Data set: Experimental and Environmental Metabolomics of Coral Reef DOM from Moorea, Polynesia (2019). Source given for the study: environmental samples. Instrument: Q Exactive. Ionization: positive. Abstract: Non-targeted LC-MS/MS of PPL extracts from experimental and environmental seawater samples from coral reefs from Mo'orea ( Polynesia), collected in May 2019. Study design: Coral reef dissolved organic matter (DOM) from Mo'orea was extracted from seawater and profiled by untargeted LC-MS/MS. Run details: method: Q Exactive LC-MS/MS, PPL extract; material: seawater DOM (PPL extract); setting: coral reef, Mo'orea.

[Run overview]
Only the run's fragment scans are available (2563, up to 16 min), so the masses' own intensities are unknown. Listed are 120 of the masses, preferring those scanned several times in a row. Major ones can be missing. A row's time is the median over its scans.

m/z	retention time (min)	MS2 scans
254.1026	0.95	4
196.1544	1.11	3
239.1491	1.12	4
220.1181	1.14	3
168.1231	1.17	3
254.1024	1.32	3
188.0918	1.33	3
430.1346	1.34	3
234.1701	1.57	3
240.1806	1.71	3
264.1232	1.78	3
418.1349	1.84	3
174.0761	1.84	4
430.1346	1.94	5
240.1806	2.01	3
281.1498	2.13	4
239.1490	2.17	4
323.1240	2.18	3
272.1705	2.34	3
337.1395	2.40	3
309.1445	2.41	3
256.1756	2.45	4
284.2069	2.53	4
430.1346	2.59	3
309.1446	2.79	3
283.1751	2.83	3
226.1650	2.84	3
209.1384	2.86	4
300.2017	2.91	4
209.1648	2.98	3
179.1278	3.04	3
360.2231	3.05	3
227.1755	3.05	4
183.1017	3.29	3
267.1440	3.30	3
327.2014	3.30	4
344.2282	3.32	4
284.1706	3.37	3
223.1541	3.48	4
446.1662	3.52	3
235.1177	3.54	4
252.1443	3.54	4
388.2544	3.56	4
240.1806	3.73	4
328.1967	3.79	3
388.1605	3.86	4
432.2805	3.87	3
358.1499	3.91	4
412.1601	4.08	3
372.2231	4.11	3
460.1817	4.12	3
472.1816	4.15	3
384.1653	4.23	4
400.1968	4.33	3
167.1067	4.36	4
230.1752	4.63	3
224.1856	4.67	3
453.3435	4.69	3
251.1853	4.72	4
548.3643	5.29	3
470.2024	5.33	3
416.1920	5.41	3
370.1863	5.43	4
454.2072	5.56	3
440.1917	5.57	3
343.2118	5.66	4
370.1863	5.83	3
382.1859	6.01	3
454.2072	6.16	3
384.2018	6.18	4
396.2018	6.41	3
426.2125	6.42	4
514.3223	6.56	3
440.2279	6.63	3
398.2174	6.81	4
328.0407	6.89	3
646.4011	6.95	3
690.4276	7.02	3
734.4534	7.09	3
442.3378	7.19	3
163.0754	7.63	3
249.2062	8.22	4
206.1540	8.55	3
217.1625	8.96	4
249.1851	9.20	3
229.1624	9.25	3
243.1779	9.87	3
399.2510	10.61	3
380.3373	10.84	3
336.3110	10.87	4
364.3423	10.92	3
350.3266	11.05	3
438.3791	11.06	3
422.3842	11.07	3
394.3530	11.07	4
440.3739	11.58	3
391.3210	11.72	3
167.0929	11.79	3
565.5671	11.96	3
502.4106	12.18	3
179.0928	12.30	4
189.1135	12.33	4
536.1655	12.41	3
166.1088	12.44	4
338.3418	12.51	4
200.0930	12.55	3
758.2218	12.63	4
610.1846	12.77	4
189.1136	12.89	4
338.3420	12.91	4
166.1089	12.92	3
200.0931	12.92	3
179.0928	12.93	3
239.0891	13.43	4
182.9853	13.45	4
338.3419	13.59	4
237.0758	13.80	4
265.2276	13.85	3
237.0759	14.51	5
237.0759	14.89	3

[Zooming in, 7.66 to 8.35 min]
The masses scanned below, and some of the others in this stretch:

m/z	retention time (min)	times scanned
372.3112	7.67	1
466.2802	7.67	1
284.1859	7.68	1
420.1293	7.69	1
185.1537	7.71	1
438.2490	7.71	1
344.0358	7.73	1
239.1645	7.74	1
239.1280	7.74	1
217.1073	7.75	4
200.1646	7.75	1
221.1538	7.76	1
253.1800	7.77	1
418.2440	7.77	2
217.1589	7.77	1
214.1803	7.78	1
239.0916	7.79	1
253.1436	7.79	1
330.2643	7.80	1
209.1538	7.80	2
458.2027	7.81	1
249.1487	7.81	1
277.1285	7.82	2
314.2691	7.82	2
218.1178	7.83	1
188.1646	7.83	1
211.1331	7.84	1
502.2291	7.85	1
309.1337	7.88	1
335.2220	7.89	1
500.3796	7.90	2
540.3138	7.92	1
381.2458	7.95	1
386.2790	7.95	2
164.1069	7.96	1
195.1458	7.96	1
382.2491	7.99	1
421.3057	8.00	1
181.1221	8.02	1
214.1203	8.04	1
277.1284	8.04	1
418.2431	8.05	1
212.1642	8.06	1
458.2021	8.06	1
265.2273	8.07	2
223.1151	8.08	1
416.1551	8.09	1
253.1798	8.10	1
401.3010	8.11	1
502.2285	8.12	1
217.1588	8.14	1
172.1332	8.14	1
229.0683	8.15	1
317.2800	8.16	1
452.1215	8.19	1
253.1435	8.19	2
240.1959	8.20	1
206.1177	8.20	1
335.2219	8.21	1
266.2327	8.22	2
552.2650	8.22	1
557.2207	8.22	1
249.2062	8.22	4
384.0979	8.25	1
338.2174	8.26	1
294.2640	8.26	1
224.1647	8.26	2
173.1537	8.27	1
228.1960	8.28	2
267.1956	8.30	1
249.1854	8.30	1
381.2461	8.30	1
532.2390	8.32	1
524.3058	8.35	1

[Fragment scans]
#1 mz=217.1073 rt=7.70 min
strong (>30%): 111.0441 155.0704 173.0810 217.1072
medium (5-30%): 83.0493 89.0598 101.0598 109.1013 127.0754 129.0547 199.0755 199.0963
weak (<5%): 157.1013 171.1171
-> Composition C10H17O5+; not identified further.
Peak assignments:
- m/z 83.0493 C5H7O+
- m/z 89.0598 C4H9O2+
- m/z 101.0598 C5H9O2+
- m/z 109.1013 C8H13+
- m/z 111.0441 C6H7O2+
- m/z 127.0754 C7H11O2+
- m/z 129.0547 C6H9O3+
- m/z 155.0704 C8H11O3+
- m/z 173.0810 C8H13O4+
- m/z 199.0963 C10H15O4+
- m/z 217.1072 C10H17O5+ (precursor)

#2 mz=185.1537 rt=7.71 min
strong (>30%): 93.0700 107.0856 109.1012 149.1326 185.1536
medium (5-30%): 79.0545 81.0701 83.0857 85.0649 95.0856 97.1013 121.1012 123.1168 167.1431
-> Ion C11H21O2+, likely [M+H]+ of C11H20O2; structure open.
Peak assignments:
- m/z 79.0545 C6H7+
- m/z 81.0701 C6H9+
- m/z 83.0857 C6H11+
- m/z 85.0649 C5H9O+
- m/z 93.0700 C7H9+
- m/z 95.0856 C7H11+
- m/z 97.1013 C7H13+
- m/z 107.0856 C8H11+
- m/z 109.1012 C8H13+
- m/z 121.1012 C9H13+
- m/z 123.1168 C9H15+
- m/z 149.1326 C11H17+
- m/z 167.1431 C11H19O+
- m/z 185.1536 C11H21O2+ (precursor)

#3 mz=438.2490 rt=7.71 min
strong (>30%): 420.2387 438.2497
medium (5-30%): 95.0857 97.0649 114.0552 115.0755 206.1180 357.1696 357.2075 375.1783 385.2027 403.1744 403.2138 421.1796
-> Best ion formula, uncertain: C23H36NO7+.
Peak assignments:
- m/z 95.0857 C7H11+
- m/z 97.0649 C6H9O+
- m/z 114.0552 C5H8NO2+
- m/z 115.0755 C6H11O2+
- m/z 206.1180 C12H16NO2+
- m/z 357.1696 C21H25O5+
- m/z 420.2387 C23H34NO6+
- m/z 438.2497 C23H36NO7+ (precursor)

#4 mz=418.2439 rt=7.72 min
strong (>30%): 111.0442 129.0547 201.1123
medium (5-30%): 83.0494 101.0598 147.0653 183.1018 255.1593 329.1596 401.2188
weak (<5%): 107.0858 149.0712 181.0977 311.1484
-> Composition C20H36NO8+; not identified further.
Peak assignments:
- m/z 83.0494 C5H7O+
- m/z 101.0598 C5H9O2+
- m/z 111.0442 C6H7O2+
- m/z 129.0547 C6H9O3+
- m/z 147.0653 C6H11O4+
- m/z 183.1018 C10H15O3+
- m/z 201.1123 C10H17O4+
- m/z 255.1593 C14H23O4+
- m/z 329.1596 C16H25O7+

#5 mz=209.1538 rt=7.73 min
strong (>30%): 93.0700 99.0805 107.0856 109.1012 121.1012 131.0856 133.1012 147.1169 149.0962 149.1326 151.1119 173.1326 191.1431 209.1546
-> Composition C13H21O2+; not identified further.
Peak assignments:
- m/z 93.0700 C7H9+
- m/z 99.0805 C6H11O+
- m/z 107.0856 C8H11+
- m/z 109.1012 C8H13+
- m/z 121.1012 C9H13+
- m/z 131.0856 C10H11+
- m/z 133.1012 C10H13+
- m/z 147.1169 C11H15+
- m/z 149.0962 C10H13O+
- m/z 149.1326 C11H17+
- m/z 151.1119 C10H15O+
- m/z 173.1326 C13H17+
- m/z 191.1431 C13H19O+
- m/z 209.1546 C13H21O2+ (precursor)

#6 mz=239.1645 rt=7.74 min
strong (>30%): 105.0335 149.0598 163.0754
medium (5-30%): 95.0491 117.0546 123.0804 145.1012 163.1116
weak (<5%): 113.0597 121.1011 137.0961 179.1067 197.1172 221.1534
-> Composition C14H23O3+; not identified further.
Peak assignments:
- m/z 95.0491 C6H7O+
- m/z 105.0335 C7H5O+
- m/z 117.0546 C5H9O3+
- m/z 123.0804 C8H11O+
- m/z 145.1012 C11H13+
- m/z 163.1116 C11H15O+
- m/z 197.1172 C11H17O3+

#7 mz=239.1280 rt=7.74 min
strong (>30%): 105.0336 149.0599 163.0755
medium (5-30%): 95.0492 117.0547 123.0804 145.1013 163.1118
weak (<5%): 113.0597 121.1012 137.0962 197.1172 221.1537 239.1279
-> Ion C13H19O4+, likely [M+H]+ of C13H18O4; structure open. Likely class: Benzene and substituted derivatives.
Peak assignments:
- m/z 95.0492 C6H7O+
- m/z 105.0336 C7H5O+
- m/z 117.0547 C5H9O3+
- m/z 121.1012 C9H13+
- m/z 123.0804 C8H11O+
- m/z 145.1013 C11H13+
- m/z 149.0599 C9H9O2+
- m/z 163.0755 C10H11O2+
- m/z 163.1118 C11H15O+
- m/z 239.1279 C13H19O4+ (precursor)

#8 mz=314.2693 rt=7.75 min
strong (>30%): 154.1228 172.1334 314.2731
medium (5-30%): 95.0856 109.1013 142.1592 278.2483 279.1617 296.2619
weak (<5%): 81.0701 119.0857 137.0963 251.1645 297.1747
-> Ion C18H36NO3+, likely [M+H]+ of C18H35NO3; structure open.
Peak assignments:
- m/z 81.0701 C6H9+
- m/z 95.0856 C7H11+
- m/z 109.1013 C8H13+
- m/z 142.1592 C9H20N+
- m/z 154.1228 C9H16NO+
- m/z 172.1334 C9H18NO2+
- m/z 278.2483 C18H32NO+

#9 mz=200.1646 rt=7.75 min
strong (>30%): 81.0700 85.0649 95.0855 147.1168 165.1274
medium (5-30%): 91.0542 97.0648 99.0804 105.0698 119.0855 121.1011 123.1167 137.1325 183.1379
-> Composition C11H22NO2+; not identified further.
Peak assignments:
- m/z 81.0700 C6H9+
- m/z 85.0649 C5H9O+
- m/z 91.0542 C7H7+
- m/z 95.0855 C7H11+
- m/z 97.0648 C6H9O+
- m/z 99.0804 C6H11O+
- m/z 105.0698 C8H9+
- m/z 119.0855 C9H11+
- m/z 121.1011 C9H13+
- m/z 123.1167 C9H15+
- m/z 137.1325 C10H17+
- m/z 147.1168 C11H15+
- m/z 165.1274 C11H17O+
- m/z 183.1379 C11H19O2+

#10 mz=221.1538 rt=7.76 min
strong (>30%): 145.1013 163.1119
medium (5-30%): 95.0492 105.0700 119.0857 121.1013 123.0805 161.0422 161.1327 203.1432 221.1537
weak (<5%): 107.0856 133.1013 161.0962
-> Composition C14H21O2+; not identified further.
Peak assignments:
- m/z 95.0492 C6H7O+
- m/z 105.0700 C8H9+
- m/z 107.0856 C8H11+
- m/z 119.0857 C9H11+
- m/z 121.1013 C9H13+
- m/z 123.0805 C8H11O+
- m/z 145.1013 C11H13+
- m/z 161.1327 C12H17+
- m/z 163.1119 C11H15O+
- m/z 203.1432 C14H19O+
- m/z 221.1537 C14H21O2+ (precursor)

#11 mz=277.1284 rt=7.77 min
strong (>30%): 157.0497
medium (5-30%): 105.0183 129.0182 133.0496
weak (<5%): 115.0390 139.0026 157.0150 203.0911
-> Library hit: Triethyl citrate; C12H20O7; [M+H]+; CCOC(=O)CC(O)(CC(=O)OCC)C(=O)OCC.
Peak assignments:
- m/z 105.0183 C3H5O4+
- m/z 115.0390 C5H7O3+
- m/z 129.0182 C5H5O4+
- m/z 133.0496 C5H9O4+
- m/z 157.0497 C7H9O4+
- m/z 203.0911 C9H15O5+

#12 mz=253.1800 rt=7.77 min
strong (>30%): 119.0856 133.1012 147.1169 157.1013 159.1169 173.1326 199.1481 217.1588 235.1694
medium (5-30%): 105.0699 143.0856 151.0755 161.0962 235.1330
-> Composition C15H25O3+; not identified further.
Peak assignments:
- m/z 105.0699 C8H9+
- m/z 119.0856 C9H11+
- m/z 133.1012 C10H13+
- m/z 147.1169 C11H15+
- m/z 151.0755 C9H11O2+
- m/z 157.1013 C12H13+
- m/z 159.1169 C12H15+
- m/z 173.1326 C13H17+
- m/z 199.1481 C15H19+
- m/z 217.1588 C15H21O+
- m/z 235.1694 C15H23O2+

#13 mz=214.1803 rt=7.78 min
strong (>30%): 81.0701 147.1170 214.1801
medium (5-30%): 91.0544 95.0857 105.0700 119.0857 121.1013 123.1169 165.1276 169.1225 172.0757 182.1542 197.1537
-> Ion C12H24NO2+, likely [M+H]+ of C12H23NO2; structure open.
Peak assignments:
- m/z 81.0701 C6H9+
- m/z 91.0544 C7H7+
- m/z 95.0857 C7H11+
- m/z 105.0700 C8H9+
- m/z 119.0857 C9H11+
- m/z 121.1013 C9H13+
- m/z 123.1169 C9H15+
- m/z 147.1170 C11H15+
- m/z 165.1276 C11H17O+
- m/z 169.1225 C10H17O2+
- m/z 182.1542 C11H20NO+
- m/z 197.1537 C12H21O2+
- m/z 214.1801 C12H24NO2+ (precursor)

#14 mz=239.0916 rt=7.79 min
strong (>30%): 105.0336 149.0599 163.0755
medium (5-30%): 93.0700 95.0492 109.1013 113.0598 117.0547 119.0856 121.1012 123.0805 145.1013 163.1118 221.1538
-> Ion C12H15O5+, likely [M+H]+ of C12H14O5; structure open. Likely class: Benzene and substituted derivatives.
Peak assignments:
- m/z 93.0700 C7H9+
- m/z 95.0492 C6H7O+
- m/z 105.0336 C7H5O+
- m/z 109.1013 C8H13+
- m/z 113.0598 C6H9O2+
- m/z 117.0547 C5H9O3+
- m/z 119.0856 C9H11+
- m/z 121.1012 C9H13+
- m/z 123.0805 C8H11O+
- m/z 149.0599 C9H9O2+
- m/z 163.0755 C10H11O2+

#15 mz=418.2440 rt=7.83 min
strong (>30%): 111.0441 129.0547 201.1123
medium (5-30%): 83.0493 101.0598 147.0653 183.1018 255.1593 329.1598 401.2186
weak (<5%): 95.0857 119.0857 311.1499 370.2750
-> Composition C20H36NO8+; not identified further.
Peak assignments:
- m/z 83.0493 C5H7O+
- m/z 101.0598 C5H9O2+
- m/z 111.0441 C6H7O2+
- m/z 129.0547 C6H9O3+
- m/z 147.0653 C6H11O4+
- m/z 183.1018 C10H15O3+
- m/z 201.1123 C10H17O4+
- m/z 255.1593 C14H23O4+
- m/z 329.1598 C16H25O7+

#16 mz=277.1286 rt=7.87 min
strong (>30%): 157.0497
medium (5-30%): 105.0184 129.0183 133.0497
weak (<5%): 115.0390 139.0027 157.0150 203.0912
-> [M+H]+, C12H20O7, CCOC(=O)CC(O)(CC(=O)OCC)C(=O)OCC, Triethyl citrate [level 2].
Peak assignments:
- m/z 105.0184 C3H5O4+
- m/z 115.0390 C5H7O3+
- m/z 129.0183 C5H5O4+
- m/z 133.0497 C5H9O4+
- m/z 157.0497 C7H9O4+
- m/z 203.0912 C9H15O5+

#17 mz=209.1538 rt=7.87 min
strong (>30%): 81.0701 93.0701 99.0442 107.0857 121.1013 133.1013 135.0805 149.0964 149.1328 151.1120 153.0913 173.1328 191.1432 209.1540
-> Composition C13H21O2+; not identified further. Possibly formed in the source.
Peak assignments:
- m/z 81.0701 C6H9+
- m/z 93.0701 C7H9+
- m/z 99.0442 C5H7O2+
- m/z 107.0857 C8H11+
- m/z 121.1013 C9H13+
- m/z 133.1013 C10H13+
- m/z 135.0805 C9H11O+
- m/z 149.0964 C10H13O+
- m/z 149.1328 C11H17+
- m/z 151.1120 C10H15O+
- m/z 153.0913 C9H13O2+
- m/z 173.1328 C13H17+
- m/z 191.1432 C13H19O+
- m/z 209.1540 C13H21O2+ (precursor)

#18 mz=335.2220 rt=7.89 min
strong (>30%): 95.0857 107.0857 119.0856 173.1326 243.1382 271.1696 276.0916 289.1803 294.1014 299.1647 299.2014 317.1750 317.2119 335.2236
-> Composition C20H31O4+; not identified further.
Peak assignments:
- m/z 95.0857 C7H11+
- m/z 107.0857 C8H11+
- m/z 119.0856 C9H11+
- m/z 173.1326 C13H17+
- m/z 271.1696 C18H23O2+
- m/z 289.1803 C18H25O3+
- m/z 299.2014 C20H27O2+
- m/z 317.2119 C20H29O3+
- m/z 335.2236 C20H31O4+ (precursor)

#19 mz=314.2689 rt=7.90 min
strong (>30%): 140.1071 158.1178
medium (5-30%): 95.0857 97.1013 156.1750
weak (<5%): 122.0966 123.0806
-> Composition C18H36NO3+; not identified further.
Peak assignments:
- m/z 95.0857 C7H11+
- m/z 97.1013 C7H13+
- m/z 140.1071 C8H14NO+
- m/z 156.1750 C10H22N+
- m/z 158.1178 C8H16NO2+

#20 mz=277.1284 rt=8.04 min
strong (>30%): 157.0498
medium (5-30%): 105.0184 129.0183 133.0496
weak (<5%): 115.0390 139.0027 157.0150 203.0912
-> Putatively Triethyl citrate (C12H20O7, [M+H]+): CCOC(=O)CC(O)(CC(=O)OCC)C(=O)OCC Stereochemistry is not determined.
Peak assignments:
- m/z 105.0184 C3H5O4+
- m/z 115.0390 C5H7O3+
- m/z 129.0183 C5H5O4+
- m/z 133.0496 C5H9O4+
- m/z 157.0498 C7H9O4+
- m/z 203.0912 C9H15O5+

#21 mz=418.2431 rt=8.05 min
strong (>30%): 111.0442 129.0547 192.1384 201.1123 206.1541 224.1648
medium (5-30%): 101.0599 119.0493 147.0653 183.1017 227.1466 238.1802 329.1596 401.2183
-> Composition C20H36NO8+; not identified further.
Peak assignments:
- m/z 101.0599 C5H9O2+
- m/z 111.0442 C6H7O2+
- m/z 119.0493 C8H7O+
- m/z 129.0547 C6H9O3+
- m/z 147.0653 C6H11O4+
- m/z 183.1017 C10H15O3+
- m/z 192.1384 C12H18NO+
- m/z 201.1123 C10H17O4+
- m/z 206.1541 C13H20NO+
- m/z 224.1648 C13H22NO2+
- m/z 238.1802 C14H24NO2+
- m/z 329.1596 C16H25O7+
- m/z 401.2183 C20H33O8+

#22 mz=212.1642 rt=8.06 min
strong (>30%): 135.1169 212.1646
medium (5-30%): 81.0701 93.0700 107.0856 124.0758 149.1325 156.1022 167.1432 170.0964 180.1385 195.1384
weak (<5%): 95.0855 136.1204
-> Ion C12H22NO2+, likely [M+H]+ of C12H21NO2; structure open.
Peak assignments:
- m/z 81.0701 C6H9+
- m/z 93.0700 C7H9+
- m/z 95.0855 C7H11+
- m/z 107.0856 C8H11+
- m/z 124.0758 C7H10NO+
- m/z 135.1169 C10H15+
- m/z 149.1325 C11H17+
- m/z 156.1022 C8H14NO2+
- m/z 167.1432 C11H19O+
- m/z 180.1385 C11H18NO+
- m/z 195.1384 C12H19O2+
- m/z 212.1646 C12H22NO2+ (precursor)

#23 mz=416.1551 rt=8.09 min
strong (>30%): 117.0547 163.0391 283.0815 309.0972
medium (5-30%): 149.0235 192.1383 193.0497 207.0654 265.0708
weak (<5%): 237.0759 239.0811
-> Ion C18H26NO10+, likely [M+NH4]+ of C18H22O10; structure open.
Peak assignments:
- m/z 117.0547 C5H9O3+
- m/z 149.0235 C8H5O3+
- m/z 163.0391 C9H7O3+
- m/z 192.1383 C12H18NO+
- m/z 193.0497 C10H9O4+
- m/z 207.0654 C11H11O4+
- m/z 265.0708 C13H13O6+
- m/z 283.0815 C13H15O7+
- m/z 309.0972 C15H17O7+

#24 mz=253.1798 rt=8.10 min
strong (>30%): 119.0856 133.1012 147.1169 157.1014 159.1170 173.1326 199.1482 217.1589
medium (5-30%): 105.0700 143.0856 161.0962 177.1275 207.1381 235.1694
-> Ion C15H25O3+, likely [M+H]+ of C15H24O3; structure open.
Peak assignments:
- m/z 105.0700 C8H9+
- m/z 119.0856 C9H11+
- m/z 133.1012 C10H13+
- m/z 147.1169 C11H15+
- m/z 157.1014 C12H13+
- m/z 159.1170 C12H15+
- m/z 173.1326 C13H17+
- m/z 177.1275 C12H17O+
- m/z 199.1482 C15H19+
- m/z 207.1381 C13H19O2+
- m/z 217.1589 C15H21O+
- m/z 235.1694 C15H23O2+

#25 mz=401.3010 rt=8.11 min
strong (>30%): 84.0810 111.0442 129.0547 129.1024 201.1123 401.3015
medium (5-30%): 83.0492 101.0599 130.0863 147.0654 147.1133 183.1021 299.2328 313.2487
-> Best ion formula, uncertain: C21H41N2O5+. This ion alone may not settle the call.
Peak assignments:
- m/z 83.0492 C5H7O+
- m/z 84.0810 C5H10N+
- m/z 101.0599 C5H9O2+
- m/z 111.0442 C6H7O2+
- m/z 129.0547 C6H9O3+
- m/z 129.1024 C6H13N2O+
- m/z 130.0863 C6H12NO2+
- m/z 147.0654 C6H11O4+
- m/z 147.1133 C6H15N2O2+
- m/z 183.1021 C10H15O3+
- m/z 201.1123 C10H17O4+
- m/z 299.2328 C16H31N2O3+
- m/z 313.2487 C17H33N2O3+
- m/z 401.3015 C21H41N2O5+ (precursor)

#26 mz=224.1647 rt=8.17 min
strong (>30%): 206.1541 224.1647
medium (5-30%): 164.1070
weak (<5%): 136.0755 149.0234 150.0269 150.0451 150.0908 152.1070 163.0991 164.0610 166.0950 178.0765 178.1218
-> Composition C13H22NO2+; not identified further.
Peak assignments:
- m/z 150.0908 C9H12NO+
- m/z 152.1070 C9H14NO+
- m/z 164.1070 C10H14NO+
- m/z 206.1541 C13H20NO+
- m/z 224.1647 C13H22NO2+ (precursor)

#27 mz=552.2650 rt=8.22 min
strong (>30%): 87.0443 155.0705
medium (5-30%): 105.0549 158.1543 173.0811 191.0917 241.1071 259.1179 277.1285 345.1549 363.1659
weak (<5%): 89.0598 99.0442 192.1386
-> [M+NH4]+ of C24H38O13, probably CC(O)CC(=O)OC(C)CC(=O)OC(C)CC(=O)OC(C)CC(=O)OC(C)CC(=O)OC(C)CC(=O)O. Likely class: Carboxylic acids and derivatives.
Possible structures for C24H38O13 [M+NH4]+ (probability):
- 76% CC(O)CC(=O)OC(C)CC(=O)OC(C)CC(=O)OC(C)CC(=O)OC(C)CC(=O)OC(C)CC(=O)O
- 24% something else
Peak assignments:
- m/z 87.0443 C4H7O2+
- m/z 105.0549 C4H9O3+
- m/z 155.0705 C8H11O3+
- m/z 158.1543 C9H20NO+
- m/z 173.0811 C8H13O4+
- m/z 191.0917 C8H15O5+
- m/z 241.1071 C12H17O5+
- m/z 259.1179 C12H19O6+
- m/z 277.1285 C12H21O7+
- m/z 345.1549 C16H25O8+
- m/z 363.1659 C16H27O9+

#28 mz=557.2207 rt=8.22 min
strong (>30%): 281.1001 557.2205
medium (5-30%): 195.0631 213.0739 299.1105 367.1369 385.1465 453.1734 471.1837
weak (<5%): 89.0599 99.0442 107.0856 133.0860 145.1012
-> Comes out with scan 27, and together they fit one molecule, C24H38O13, as [M+NH4]+ there and [M+Na]+ here. [M+Na]+ of C24H38O13, probably CC(O)CC(=O)OC(C)CC(=O)OC(C)CC(=O)OC(C)CC(=O)OC(C)CC(=O)OC(C)CC(=O)O. Likely class: Carboxylic acids and derivatives.
Possible structures for C24H38O13 [M+Na]+ (probability):
- 77% CC(O)CC(=O)OC(C)CC(=O)OC(C)CC(=O)OC(C)CC(=O)OC(C)CC(=O)OC(C)CC(=O)O
- 23% something else
Peak assignments:
- m/z 89.0599 C4H9O2+
- m/z 99.0442 C5H7O2+
- m/z 107.0856 C8H11+
- m/z 133.0860 C6H13O3+
- m/z 145.1012 C11H13+
- m/z 195.0631 C8H12NaO4+
- m/z 213.0739 C8H14NaO5+
- m/z 281.1001 C12H18NaO6+
- m/z 299.1105 C12H20NaO7+
- m/z 367.1369 C16H24NaO8+
- m/z 385.1465 C16H26NaO9+
- m/z 453.1734 C20H30NaO10+
- m/z 471.1837 C20H32NaO11+
- m/z 557.2205 C24H38NaO13+ (precursor)

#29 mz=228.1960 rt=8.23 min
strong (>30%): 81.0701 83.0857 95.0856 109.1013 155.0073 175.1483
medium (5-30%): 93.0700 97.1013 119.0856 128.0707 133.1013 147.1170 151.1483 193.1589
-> Ion C13H26NO2+, likely [M+H]+ of C13H25NO2; structure open. Likely class: Fatty Acyls.
Possible structures for C13H25NO2 [M+H]+ (probability):
- 39% 13-aminotridec-8-enoic acid, NCCCCC=CCCCCCCC(=O)O
- 61% something else
Peak assignments:
- m/z 81.0701 C6H9+
- m/z 83.0857 C6H11+
- m/z 93.0700 C7H9+
- m/z 95.0856 C7H11+
- m/z 97.1013 C7H13+
- m/z 109.1013 C8H13+
- m/z 119.0856 C9H11+
- m/z 128.0707 C6H10NO2+
- m/z 133.1013 C10H13+
- m/z 147.1170 C11H15+
- m/z 151.1483 C11H19+
- m/z 175.1483 C13H19+
- m/z 193.1589 C13H21O+

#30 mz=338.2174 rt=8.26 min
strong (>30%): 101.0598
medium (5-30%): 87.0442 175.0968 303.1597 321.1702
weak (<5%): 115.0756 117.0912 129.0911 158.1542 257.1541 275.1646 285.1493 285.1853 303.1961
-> Best ion formula, uncertain: C15H32NO7+.
Peak assignments:
- m/z 87.0442 C4H7O2+
- m/z 101.0598 C5H9O2+
- m/z 115.0756 C6H11O2+
- m/z 117.0912 C6H13O2+
- m/z 158.1542 C9H20NO+
- m/z 175.0968 C8H15O4+

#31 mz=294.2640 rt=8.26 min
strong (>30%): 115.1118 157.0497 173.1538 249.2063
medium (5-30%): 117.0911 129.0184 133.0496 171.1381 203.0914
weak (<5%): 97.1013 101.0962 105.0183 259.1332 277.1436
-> Ion C15H36NO4+, likely [M+NH4]+ of C15H32O4; structure open.

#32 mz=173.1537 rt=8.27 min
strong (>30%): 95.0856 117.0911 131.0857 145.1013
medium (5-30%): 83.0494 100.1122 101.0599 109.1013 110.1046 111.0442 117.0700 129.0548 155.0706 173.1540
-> Ion C10H21O2+, likely [M+H]+ of C10H20O2; structure open.

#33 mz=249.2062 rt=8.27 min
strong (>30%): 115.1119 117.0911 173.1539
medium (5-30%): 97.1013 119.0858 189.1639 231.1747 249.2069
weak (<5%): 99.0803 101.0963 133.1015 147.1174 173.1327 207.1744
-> Ion C13H29O4+, likely [M+H]+ of C13H28O4; structure open. Likely class: Organooxygen compounds.
Peak assignments:
- m/z 97.1013 C7H13+
- m/z 99.0803 C6H11O+
- m/z 101.0963 C6H13O+
- m/z 115.1119 C7H15O+
- m/z 117.0911 C6H13O2+
- m/z 119.0858 C9H11+
- m/z 173.1539 C10H21O2+
- m/z 249.2069 C13H29O4+ (precursor)

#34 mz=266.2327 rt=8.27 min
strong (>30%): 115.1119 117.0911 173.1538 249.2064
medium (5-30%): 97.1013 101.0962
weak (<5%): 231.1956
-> Appears at about the same time as scan 33, and the two masses fit one molecule, C13H28O4, as [M+H]+ there and [M+NH4]+ here. [M+NH4]+ of C13H28O4, probably Tri(propylene glycol) butyl ether, CCCCOCC(C)OCC(C)OCC(C)O. Likely class: Organooxygen compounds.
Possible structures for C13H28O4 [M+NH4]+ (probability):
- 71% Tri(propylene glycol) butyl ether, CCCCOCC(C)OCC(C)OCC(C)O
- 8% 3-[3-(3-butoxypropoxy)propoxy]propan-1-ol, CCCCOCCCOCCCOCCCO
- 21% something else
Peak assignments:
- m/z 97.1013 C7H13+
- m/z 101.0962 C6H13O+
- m/z 115.1119 C7H15O+
- m/z 117.0911 C6H13O2+
- m/z 173.1538 C10H21O2+
- m/z 249.2064 C13H29O4+

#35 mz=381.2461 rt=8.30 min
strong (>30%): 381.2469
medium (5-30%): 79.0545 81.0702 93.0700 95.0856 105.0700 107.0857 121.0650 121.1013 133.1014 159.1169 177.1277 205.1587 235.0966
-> Fragments with one fitting formula: 159.1169 C12H15+, 133.1014 C10H13+, 121.1013 C9H13+, 121.0650 C8H9O+, 107.0857 C8H11+, 105.0700 C8H9+, 95.0856 C7H11+, 93.0700 C7H9+, 81.0702 C6H9+, 79.0545 C6H7+. Tentative formulas, best first: C22H37O3S+, score 0.42.

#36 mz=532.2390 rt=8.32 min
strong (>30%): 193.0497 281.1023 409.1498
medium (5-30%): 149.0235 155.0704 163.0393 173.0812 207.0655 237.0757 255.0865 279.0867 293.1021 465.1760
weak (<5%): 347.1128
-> Best ion formula, uncertain: C24H38NO12+.
Peak assignments:
- m/z 149.0235 C8H5O3+
- m/z 155.0704 C8H11O3+
- m/z 163.0393 C9H7O3+
- m/z 173.0812 C8H13O4+
- m/z 193.0497 C10H9O4+
- m/z 207.0655 C11H11O4+
- m/z 237.0757 C12H13O5+
- m/z 255.0865 C12H15O6+
- m/z 279.0867 C14H15O6+
- m/z 281.1023 C14H17O6+
- m/z 293.1021 C15H17O6+
- m/z 465.1760 C23H29O10+

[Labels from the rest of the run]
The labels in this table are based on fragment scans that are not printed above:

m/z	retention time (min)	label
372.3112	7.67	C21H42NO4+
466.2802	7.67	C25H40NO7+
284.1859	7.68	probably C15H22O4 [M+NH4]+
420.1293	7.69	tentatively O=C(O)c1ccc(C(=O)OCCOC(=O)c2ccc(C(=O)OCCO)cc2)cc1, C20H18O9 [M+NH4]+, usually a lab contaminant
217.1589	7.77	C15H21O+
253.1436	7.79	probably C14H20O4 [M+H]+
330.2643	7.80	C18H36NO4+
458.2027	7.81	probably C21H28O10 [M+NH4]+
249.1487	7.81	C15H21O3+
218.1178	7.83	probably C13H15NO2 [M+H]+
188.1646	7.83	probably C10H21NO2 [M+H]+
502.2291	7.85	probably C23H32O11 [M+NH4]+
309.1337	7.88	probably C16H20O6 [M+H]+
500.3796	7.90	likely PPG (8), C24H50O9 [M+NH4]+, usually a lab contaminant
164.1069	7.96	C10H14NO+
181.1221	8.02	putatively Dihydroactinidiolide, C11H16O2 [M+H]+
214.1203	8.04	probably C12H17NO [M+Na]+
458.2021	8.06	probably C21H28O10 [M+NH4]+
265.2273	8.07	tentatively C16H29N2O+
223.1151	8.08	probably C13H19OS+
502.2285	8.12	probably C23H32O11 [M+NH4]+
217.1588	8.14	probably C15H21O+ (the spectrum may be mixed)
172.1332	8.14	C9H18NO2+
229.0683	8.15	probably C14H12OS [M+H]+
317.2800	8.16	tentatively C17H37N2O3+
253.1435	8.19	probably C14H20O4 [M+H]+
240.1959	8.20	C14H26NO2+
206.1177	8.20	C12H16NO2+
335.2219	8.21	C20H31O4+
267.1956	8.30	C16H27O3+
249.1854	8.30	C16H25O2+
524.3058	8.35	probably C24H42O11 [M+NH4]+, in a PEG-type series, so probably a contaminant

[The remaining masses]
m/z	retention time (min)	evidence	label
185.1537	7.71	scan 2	probably C11H20O2 [M+H]+
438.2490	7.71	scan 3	tentatively C23H36NO7+
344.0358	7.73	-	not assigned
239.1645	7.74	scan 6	C14H23O3+
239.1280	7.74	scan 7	probably C13H18O4 [M+H]+
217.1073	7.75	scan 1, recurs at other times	C10H17O5+ (perhaps background, or a peak's tail)
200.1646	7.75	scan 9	C11H22NO2+
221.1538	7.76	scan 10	C14H21O2+
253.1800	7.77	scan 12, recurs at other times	C15H25O3+ (perhaps background, or a peak's tail)
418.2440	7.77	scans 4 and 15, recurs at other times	C20H36NO8+ (perhaps background, or a peak's tail)
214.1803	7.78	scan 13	probably C12H23NO2 [M+H]+
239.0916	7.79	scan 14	probably C12H14O5 [M+H]+
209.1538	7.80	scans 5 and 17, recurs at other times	C13H21O2+ (perhaps background, or a peak's tail)
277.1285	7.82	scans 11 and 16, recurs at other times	putatively Triethyl citrate, C12H20O7 [M+H]+, usually a lab contaminant (perhaps background, or a peak's tail)
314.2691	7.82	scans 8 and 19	probably C18H35NO3 [M+H]+
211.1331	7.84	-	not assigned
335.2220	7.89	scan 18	C20H31O4+
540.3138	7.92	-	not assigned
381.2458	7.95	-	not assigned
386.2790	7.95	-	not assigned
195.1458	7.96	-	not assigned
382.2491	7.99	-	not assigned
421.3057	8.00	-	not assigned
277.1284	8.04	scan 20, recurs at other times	putatively Triethyl citrate, C12H20O7 [M+H]+, usually a lab contaminant (perhaps background, or a peak's tail)
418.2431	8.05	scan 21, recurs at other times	C20H36NO8+ (perhaps background, or a peak's tail)
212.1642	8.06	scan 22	probably C12H21NO2 [M+H]+
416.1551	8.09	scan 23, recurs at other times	probably C18H22O10 [M+NH4]+ (perhaps background, or a peak's tail)
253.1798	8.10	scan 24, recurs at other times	probably C15H24O3 [M+H]+ (perhaps background, or a peak's tail)
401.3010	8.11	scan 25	tentatively C21H41N2O5+
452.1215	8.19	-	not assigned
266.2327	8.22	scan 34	likely Tri(propylene glycol) butyl ether, C13H28O4 [M+NH4]+, usually a lab contaminant
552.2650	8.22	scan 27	likely CC(O)CC(=O)OC(C)CC(=O)OC(C)CC(=O)OC(C)CC(=O)OC(C)CC(=O)OC(C)CC(=O)O, C24H38O13 [M+NH4]+, usually a lab contaminant
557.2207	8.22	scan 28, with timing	probably [M+Na]+ of the molecule that gives 552.2650 (C24H38O13), usually a lab contaminant
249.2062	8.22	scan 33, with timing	probably [M+H]+ of the molecule that gives 266.2327 (likely Tri(propylene glycol) butyl ether), usually a lab contaminant
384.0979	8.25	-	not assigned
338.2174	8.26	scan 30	tentatively C15H32NO7+
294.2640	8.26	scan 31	probably C15H32O4 [M+NH4]+
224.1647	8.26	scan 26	C13H22NO2+
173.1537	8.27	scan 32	probably C10H20O2 [M+H]+
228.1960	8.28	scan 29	probably C13H25NO2 [M+H]+
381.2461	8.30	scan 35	not assigned
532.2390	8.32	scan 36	tentatively C24H38NO12+

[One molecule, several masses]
- At 8.22 min, 2 masses probably come from one molecule, likely Tri(propylene glycol) butyl ether (C13H28O4), usually a lab contaminant: 266.2327 [M+NH4]+ and 249.2062 [M+H]+.
- At 8.22 min, 2 masses probably come from one molecule, likely CC(O)CC(=O)OC(C)CC(=O)OC(C)CC(=O)OC(C)CC(=O)OC(C)CC(=O)OC(C)CC(=O)O (C24H38O13), usually a lab contaminant: 552.2650 [M+NH4]+ and 557.2207 [M+Na]+.